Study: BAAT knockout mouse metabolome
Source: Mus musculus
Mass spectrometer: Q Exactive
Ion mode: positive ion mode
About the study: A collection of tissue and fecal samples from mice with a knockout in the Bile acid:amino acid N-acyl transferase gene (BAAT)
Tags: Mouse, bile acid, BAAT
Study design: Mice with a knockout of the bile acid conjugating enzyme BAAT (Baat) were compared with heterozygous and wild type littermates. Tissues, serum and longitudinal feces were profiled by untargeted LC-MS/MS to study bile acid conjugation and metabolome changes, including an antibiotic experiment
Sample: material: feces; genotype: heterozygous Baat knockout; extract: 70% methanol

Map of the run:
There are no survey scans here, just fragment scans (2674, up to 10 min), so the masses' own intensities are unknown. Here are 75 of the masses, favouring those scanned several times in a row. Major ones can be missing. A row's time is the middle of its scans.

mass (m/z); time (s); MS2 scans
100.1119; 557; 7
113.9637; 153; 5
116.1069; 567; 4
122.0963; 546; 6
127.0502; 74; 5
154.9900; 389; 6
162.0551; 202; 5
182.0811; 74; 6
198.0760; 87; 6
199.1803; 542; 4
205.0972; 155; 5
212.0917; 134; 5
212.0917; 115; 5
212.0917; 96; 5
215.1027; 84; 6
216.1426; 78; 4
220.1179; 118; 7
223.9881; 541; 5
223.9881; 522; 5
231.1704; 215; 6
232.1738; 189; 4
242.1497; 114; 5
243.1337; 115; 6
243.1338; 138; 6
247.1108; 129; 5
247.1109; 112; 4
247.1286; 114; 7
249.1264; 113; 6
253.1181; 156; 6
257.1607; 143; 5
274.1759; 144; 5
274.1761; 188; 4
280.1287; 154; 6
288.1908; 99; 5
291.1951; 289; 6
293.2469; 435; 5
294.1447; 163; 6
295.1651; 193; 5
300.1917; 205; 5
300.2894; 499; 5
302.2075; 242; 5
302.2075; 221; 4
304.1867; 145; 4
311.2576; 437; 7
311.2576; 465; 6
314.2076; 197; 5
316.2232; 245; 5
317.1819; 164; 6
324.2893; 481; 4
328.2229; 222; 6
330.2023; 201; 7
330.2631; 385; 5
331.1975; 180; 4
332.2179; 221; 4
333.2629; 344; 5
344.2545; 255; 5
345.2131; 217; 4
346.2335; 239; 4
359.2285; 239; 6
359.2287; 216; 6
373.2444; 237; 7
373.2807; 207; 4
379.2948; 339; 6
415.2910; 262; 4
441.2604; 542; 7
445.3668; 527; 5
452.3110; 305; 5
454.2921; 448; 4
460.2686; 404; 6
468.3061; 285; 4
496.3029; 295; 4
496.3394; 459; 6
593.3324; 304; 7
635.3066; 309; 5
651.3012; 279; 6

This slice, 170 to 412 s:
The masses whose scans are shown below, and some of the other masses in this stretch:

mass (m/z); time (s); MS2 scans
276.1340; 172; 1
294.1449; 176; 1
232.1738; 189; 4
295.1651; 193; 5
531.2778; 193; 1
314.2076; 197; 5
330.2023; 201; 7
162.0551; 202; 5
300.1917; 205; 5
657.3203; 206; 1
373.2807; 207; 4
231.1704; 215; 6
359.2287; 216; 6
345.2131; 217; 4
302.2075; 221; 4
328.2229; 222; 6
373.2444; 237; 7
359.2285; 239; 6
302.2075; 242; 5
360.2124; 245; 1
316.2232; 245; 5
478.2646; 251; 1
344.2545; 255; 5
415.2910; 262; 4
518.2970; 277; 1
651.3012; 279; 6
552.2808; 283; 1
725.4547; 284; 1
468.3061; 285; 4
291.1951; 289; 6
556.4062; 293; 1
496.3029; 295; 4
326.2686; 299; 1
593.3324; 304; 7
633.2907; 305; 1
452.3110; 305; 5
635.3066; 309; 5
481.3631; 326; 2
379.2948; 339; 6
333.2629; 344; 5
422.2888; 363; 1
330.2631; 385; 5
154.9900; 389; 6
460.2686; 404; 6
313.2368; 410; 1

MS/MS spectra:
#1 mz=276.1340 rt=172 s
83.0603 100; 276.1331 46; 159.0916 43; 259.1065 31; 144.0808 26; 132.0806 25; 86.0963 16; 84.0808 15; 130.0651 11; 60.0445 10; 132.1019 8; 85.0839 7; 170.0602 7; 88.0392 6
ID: Ion formula C14H18N3O3+; adduct and structure open. Confidence 0.99. Class: Carboxylic acids and derivatives.
Peaks:
- 276.1331 C14H18N3O3+ (precursor)
- 259.1065 C14H15N2O3+ (NH3 lost)
- 170.0602 C11H8NO+
- 159.0916 C10H11N2+
- 144.0808 C10H10N+
- 132.1019 C6H14NO2+
- 132.0806 C9H10N+
- 130.0651 C9H8N+
- 88.0392 C3H6NO2+
- 86.0963 C5H12N+
- 84.0808 C5H10N+
- 83.0603 C4H7N2+
- 60.0445 C2H6NO+

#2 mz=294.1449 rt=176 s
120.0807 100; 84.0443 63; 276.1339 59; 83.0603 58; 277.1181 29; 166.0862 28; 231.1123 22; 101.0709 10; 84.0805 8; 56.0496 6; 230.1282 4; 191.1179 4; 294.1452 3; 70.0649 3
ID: Tentatively Gln-Phe, NC(=O)CCC(N)C(=O)NC(Cc1ccccc1)C(=O)O or a related isomer (C14H19N3O4, [M+H]+). Confidence 0.70. Class: Carboxylic acids and derivatives.
Peaks:
- 294.1452 C14H20N3O4+ (precursor)
- 277.1181 C14H17N2O4+ (NH3 lost)
- 276.1339 C14H18N3O3+ (H2O lost)
- 231.1123 C13H15N2O2+ (CH5NO2 lost)
- 230.1282 C13H16N3O+ (CH2O2 + H2O lost)
- 166.0862 C9H12NO2+
- 120.0807 C8H10N+
- 101.0709 C4H9N2O+
- 84.0805 C5H10N+
- 84.0443 C4H6NO+
- 83.0603 C4H7N2+
- 56.0496 C3H6N+

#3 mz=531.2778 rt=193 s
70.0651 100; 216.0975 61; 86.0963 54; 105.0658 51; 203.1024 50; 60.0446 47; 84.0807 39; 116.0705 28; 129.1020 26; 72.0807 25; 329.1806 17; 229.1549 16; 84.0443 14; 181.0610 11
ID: C22H39N6O9+; most likely C22H38N6O9 as [M+H]+. No structure assigned. Confidence 0.92. Class: Polypeptides.
Peaks:
- 229.1549 C11H21N2O3+
- 216.0975 C8H14N3O4+
- 203.1024 C8H15N2O4+
- 181.0610 C8H9N2O3+
- 129.1020 C6H13N2O+
- 116.0705 C5H10NO2+
- 105.0658 C3H9N2O2+
- 86.0963 C5H12N+
- 84.0807 C5H10N+
- 84.0443 C4H6NO+
- 72.0807 C4H10N+
- 70.0651 C4H8N+
- 60.0446 C2H6NO+

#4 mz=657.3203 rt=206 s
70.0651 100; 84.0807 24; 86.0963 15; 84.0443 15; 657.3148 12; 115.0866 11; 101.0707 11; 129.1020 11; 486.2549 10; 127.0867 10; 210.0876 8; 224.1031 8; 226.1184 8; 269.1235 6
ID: C27H45N8O11+; most likely C27H44N8O11 as [M+H]+. No structure assigned. Confidence 0.91. Class: Polypeptides.
Peaks:
- 657.3148 C27H45N8O11+ (precursor)
- 486.2549 C21H36N5O8+
- 226.1184 C10H16N3O3+
- 224.1031 C10H14N3O3+
- 210.0876 C9H12N3O3+
- 129.1020 C6H13N2O+
- 127.0867 C6H11N2O+
- 115.0866 C5H11N2O+
- 101.0707 C4H9N2O+
- 86.0963 C5H12N+
- 84.0807 C5H10N+
- 84.0443 C4H6NO+
- 70.0651 C4H8N+

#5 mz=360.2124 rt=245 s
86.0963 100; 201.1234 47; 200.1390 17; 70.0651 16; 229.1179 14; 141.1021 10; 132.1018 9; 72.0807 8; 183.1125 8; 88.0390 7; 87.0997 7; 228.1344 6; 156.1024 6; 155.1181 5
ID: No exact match. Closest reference: aspartylleucine, CC(C)CC(NC(=O)C(N)CC(=O)O)C(=O)O ([M+H]+ 247.1288), shifted by +113.0841 (+C6H11NO). (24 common, 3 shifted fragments) So [M+H]+ of C16H29N3O6. The formula is firmer than the structure.
Peaks:
- 229.1179 C10H17N2O4+
- 228.1344 C10H18N3O3+
- 201.1234 C9H17N2O3+
- 200.1390 C9H18N3O2+
- 183.1125 C9H15N2O2+
- 156.1024 C8H14NO2+
- 155.1181 C8H15N2O+
- 141.1021 C7H13N2O+
- 132.1018 C6H14NO2+
- 88.0390 C3H6NO2+
- 86.0963 C5H12N+
- 72.0807 C4H10N+
- 70.0651 C4H8N+

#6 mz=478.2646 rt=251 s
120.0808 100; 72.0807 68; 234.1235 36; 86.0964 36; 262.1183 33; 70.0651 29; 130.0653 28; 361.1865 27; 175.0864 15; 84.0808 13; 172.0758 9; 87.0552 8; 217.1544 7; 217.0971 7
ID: C23H36N5O6+; most likely C23H35N5O6 as [M+H]+. No structure assigned. Confidence 0.96. Class: Polypeptides.
Peaks:
- 361.1865 C18H25N4O4+
- 262.1183 C13H16N3O3+
- 234.1235 C12H16N3O2+
- 217.1544 C10H21N2O3+
- 217.0971 C12H13N2O2+
- 175.0864 C10H11N2O+
- 172.0758 C11H10NO+
- 130.0653 C9H8N+
- 120.0808 C8H10N+
- 87.0552 C3H7N2O+
- 86.0964 C5H12N+
- 84.0808 C5H10N+
- 72.0807 C4H10N+
- 70.0651 C4H8N+
Structure candidates for C23H35N5O6 [M+H]+, most likely first:
- CC(C)C(NC(=O)C(NC(=O)C(Cc1ccccc1)NC(=O)C(N)CC(N)=O)C(C)C)C(=O)O (in silico), p=0.22
- other, p=0.78

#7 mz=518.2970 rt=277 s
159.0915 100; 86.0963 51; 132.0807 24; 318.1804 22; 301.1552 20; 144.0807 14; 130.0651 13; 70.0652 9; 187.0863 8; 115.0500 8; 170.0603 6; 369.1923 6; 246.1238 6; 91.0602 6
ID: C26H40N5O6+; most likely C26H39N5O6 as [M+H]+. No structure assigned. Confidence 0.99. Class: Polypeptides.
Peaks:
- 369.1923 C20H25N4O3+
- 318.1804 C17H24N3O3+
- 301.1552 C17H21N2O3+
- 246.1238 C13H16N3O2+
- 187.0863 C11H11N2O+
- 170.0603 C11H8NO+
- 159.0915 C10H11N2+
- 144.0807 C10H10N+
- 132.0807 C9H10N+
- 130.0651 C9H8N+
- 115.0500 C4H7N2O2+
- 86.0963 C5H12N+
- 70.0652 C4H8N+

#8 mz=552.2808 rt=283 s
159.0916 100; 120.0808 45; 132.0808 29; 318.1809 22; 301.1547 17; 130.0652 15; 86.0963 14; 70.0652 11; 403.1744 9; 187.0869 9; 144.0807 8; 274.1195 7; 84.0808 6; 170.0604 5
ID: C29H38N5O6+; most likely C29H37N5O6 as [M+H]+. No structure assigned. Confidence 0.98.
Peaks:
- 403.1744 C23H23N4O3+
- 318.1809 C17H24N3O3+
- 301.1547 C17H21N2O3+
- 187.0869 C11H11N2O+
- 170.0604 C11H8NO+
- 159.0916 C10H11N2+
- 144.0807 C10H10N+
- 132.0808 C9H10N+
- 130.0652 C9H8N+
- 120.0808 C8H10N+
- 86.0963 C5H12N+
- 84.0808 C5H10N+
- 70.0652 C4H8N+

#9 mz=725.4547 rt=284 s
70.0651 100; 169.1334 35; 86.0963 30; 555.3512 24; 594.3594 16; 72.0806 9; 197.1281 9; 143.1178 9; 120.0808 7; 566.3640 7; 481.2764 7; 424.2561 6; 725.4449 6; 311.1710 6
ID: C34H61N8O9+; most likely C34H60N8O9 as [M+H]+. No structure assigned. Confidence 0.95.
Peaks:
- 594.3594 C28H48N7O7+
- 566.3640 C27H48N7O6+
- 481.2764 C22H37N6O6+
- 424.2561 C20H34N5O5+
- 197.1281 C10H17N2O2+
- 169.1334 C9H17N2O+
- 143.1178 C7H15N2O+
- 120.0808 C8H10N+
- 86.0963 C5H12N+
- 72.0806 C4H10N+
- 70.0651 C4H8N+

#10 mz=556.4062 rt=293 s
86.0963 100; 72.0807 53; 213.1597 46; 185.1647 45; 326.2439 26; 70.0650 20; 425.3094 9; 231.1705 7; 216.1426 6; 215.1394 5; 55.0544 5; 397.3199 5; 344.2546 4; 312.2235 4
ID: C28H54N5O6+; most likely C28H53N5O6 as [M+H]+. No structure assigned. Confidence 0.99.
Peaks:
- 397.3199 C26H41N2O+
- 344.2546 C17H34N3O4+
- 326.2439 C17H32N3O3+
- 231.1705 C11H23N2O3+
- 215.1394 C10H19N2O3+
- 213.1597 C11H21N2O2+
- 185.1647 C10H21N2O+
- 86.0963 C5H12N+
- 72.0807 C4H10N+
- 70.0650 C4H8N+
- 55.0544 C4H7+

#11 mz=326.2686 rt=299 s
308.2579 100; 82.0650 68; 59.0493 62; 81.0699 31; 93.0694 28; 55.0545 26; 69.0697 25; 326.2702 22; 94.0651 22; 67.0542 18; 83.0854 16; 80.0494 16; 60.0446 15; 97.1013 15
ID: Ion formula C19H36NO3+; adduct and structure open. Confidence 1.00.
Peaks:
- 326.2702 C19H36NO3+ (precursor)
- 308.2579 C19H34NO2+ (H2O lost)
- 97.1013 C7H13+
- 94.0651 C6H8N+
- 93.0694 C7H9+
- 83.0854 C6H11+
- 82.0650 C5H8N+
- 81.0699 C6H9+
- 80.0494 C5H6N+
- 69.0697 C5H9+
- 67.0542 C5H7+
- 60.0446 C2H6NO+
- 59.0493 C3H7O+
- 55.0545 C4H7+

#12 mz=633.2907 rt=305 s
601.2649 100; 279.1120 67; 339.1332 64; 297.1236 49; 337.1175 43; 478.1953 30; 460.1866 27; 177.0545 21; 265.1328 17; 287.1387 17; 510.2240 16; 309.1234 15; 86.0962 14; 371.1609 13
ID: C34H41N4O8+; most likely C34H40N4O8 as [M+H]+. No structure assigned. Confidence 0.91. Class: Tetrapyrroles and derivatives.
Peaks:
- 601.2649 C33H37N4O7+ (CH4O lost)
- 510.2240 C27H32N3O7+
- 478.1953 C26H28N3O6+
- 460.1866 C26H26N3O5+
- 371.1609 C20H23N2O5+
- 339.1332 C19H19N2O4+
- 337.1175 C19H17N2O4+
- 309.1234 C18H17N2O3+
- 297.1236 C17H17N2O3+
- 287.1387 C16H19N2O3+
- 279.1120 C17H15N2O2+
- 265.1328 C17H17N2O+
- 177.0545 C10H9O3+
- 86.0962 C5H12N+
Structure candidates for C34H40N4O8 [M+H]+, most likely first:
- C=CC1=C(C)C(Cc2[nH]c(C3c4[nH]c(CC5NC(=O)C(C)=C5CCO)c(C)c4C(=O)C3C(=O)OC)c(CCC(=O)O)c2C)NC1=O, p=0.45
- COC(=O)C1C(=O)c2c([nH]c(Cc3[nH]c(C=O)c(C)c3CCO)c2C)C1c1[nH]c(CC2NC(=O)C(C)=C2C)c(C)c1CCC(=O)O (in silico), p=0.03
- other, p=0.52

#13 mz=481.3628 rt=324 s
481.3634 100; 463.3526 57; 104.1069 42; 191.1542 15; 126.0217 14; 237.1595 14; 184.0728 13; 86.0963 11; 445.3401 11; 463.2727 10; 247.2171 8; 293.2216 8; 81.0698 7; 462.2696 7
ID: Ion formula probably C27H49N2O5+. Confidence 0.59.
Peaks:
- 481.3634 C27H49N2O5+ (precursor)
- 463.3526 C27H47N2O4+ (H2O lost)
- 445.3401 C27H45N2O3+ (2 H2O lost)
- 293.2216 C17H29N2O2+
- 247.2171 C16H27N2+
- 237.1595 C13H21N2O2+
- 191.1542 C12H19N2+
- 104.1069 C5H14NO+
- 86.0963 C5H12N+
- 81.0698 C6H9+
Structure candidates for C27H48N2O5 [M+H]+, most likely first:
- [O-][N+]12CCCC3(O)CCCCCC4CCN5CCCC(O)(CCCCCCC(CC1)OC32)C5O4 (in silico), p=0.07
- [O-][N+]12CCCC3(O)CCCCCCC4CCN5CCCC(O)(CCCCCC(CC1)OC32)C5O4 (in silico), p=0.03
- other, p=0.90

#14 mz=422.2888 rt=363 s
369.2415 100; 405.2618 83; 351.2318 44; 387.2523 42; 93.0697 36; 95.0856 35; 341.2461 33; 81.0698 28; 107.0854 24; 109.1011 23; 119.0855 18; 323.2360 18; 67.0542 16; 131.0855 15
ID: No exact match. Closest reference: Dehydrocholic acid, CC(CCC(=O)O)C1CCC2C3C(=O)CC4CC(=O)CCC4(C)C3CC(=O)C12C ([M+NH4]+ 420.2744), shifted by +2.0157 (+H2). (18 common, 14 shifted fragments) So [M+NH4]+ of C24H36O5. Most simply two more hydrogens (a reduced form), position undetermined. Treat the relationship as a lead only.
Peaks:
- 405.2618 C24H37O5+ (NH3 lost)
- 387.2523 C24H35O4+ (H2O + NH3 lost)
- 369.2415 C24H33O3+ (2 H2O + NH3 lost)
- 351.2318 C24H31O2+
- 341.2461 C23H33O2+
- 323.2360 C23H31O+
- 131.0855 C10H11+
- 119.0855 C9H11+
- 109.1011 C8H13+
- 107.0854 C8H11+
- 95.0856 C7H11+
- 93.0697 C7H9+
- 81.0698 C6H9+
- 67.0542 C5H7+

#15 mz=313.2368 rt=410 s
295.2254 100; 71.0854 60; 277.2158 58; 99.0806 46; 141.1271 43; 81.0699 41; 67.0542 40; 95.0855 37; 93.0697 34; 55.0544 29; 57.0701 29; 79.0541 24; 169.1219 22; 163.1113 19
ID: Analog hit: FA 18:1;O2 | [M+H-H2O]+ | delta +15.9949 | +O. (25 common, 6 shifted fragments) Ion formula C18H33O4+. The scaffold is a hypothesis.
Peaks:
- 295.2254 C18H31O3+ (H2O lost)
- 277.2158 C18H29O2+ (2 H2O lost)
- 169.1219 C10H17O2+
- 163.1113 C11H15O+
- 99.0806 C6H11O+
- 95.0855 C7H11+
- 93.0697 C7H9+
- 81.0699 C6H9+
- 79.0541 C6H7+
- 71.0854 C5H11+
- 67.0542 C5H7+
- 57.0701 C4H9+
- 55.0544 C4H7+

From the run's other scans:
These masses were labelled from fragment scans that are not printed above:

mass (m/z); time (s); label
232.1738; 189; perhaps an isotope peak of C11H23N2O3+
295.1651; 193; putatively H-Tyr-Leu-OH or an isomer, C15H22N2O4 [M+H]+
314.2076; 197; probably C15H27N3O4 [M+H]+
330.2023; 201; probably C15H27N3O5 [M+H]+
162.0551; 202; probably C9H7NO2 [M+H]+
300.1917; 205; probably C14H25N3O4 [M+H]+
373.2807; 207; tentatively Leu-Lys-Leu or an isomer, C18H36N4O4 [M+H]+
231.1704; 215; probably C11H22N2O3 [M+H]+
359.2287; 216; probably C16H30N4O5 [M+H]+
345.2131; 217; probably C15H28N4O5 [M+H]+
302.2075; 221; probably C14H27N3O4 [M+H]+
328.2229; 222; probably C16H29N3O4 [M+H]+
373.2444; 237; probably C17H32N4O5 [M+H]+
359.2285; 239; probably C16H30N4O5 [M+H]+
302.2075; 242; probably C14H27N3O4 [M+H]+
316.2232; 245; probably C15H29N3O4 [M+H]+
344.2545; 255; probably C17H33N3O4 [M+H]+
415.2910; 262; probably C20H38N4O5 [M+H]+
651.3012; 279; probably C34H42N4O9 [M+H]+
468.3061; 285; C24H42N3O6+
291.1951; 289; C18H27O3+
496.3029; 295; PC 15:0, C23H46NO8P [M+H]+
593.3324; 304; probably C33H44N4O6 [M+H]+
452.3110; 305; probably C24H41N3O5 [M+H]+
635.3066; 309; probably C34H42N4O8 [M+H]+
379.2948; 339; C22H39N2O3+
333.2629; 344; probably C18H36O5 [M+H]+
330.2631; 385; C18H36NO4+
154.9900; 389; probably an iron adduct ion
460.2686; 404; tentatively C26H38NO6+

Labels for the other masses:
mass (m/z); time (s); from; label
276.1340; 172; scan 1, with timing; probably [M+H-H2O]+ of the molecule that gives 294.1449 (tentatively Gln-Phe or an isomer)
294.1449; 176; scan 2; tentatively Gln-Phe or an isomer, C14H19N3O4 [M+H]+
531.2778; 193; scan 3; probably C22H38N6O9 [M+H]+
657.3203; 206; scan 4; probably C27H44N8O11 [M+H]+
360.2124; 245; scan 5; probably C16H29N3O6 [M+H]+
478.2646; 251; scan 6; probably C23H35N5O6 [M+H]+
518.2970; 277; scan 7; probably C26H39N5O6 [M+H]+
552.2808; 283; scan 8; probably C29H37N5O6 [M+H]+
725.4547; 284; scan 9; probably C34H60N8O9 [M+H]+
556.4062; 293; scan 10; probably C28H53N5O6 [M+H]+
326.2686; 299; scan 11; C19H36NO3+
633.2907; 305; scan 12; probably C34H40N4O8 [M+H]+
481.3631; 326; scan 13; tentatively C27H49N2O5+
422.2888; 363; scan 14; probably C24H36O5 [M+NH4]+
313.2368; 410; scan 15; C18H33O4+

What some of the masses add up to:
- At 176 s, 2 masses probably come from one molecule, tentatively Gln-Phe or an isomer (C14H19N3O4): 294.1449 [M+H]+ and 276.1340 [M+H-H2O]+.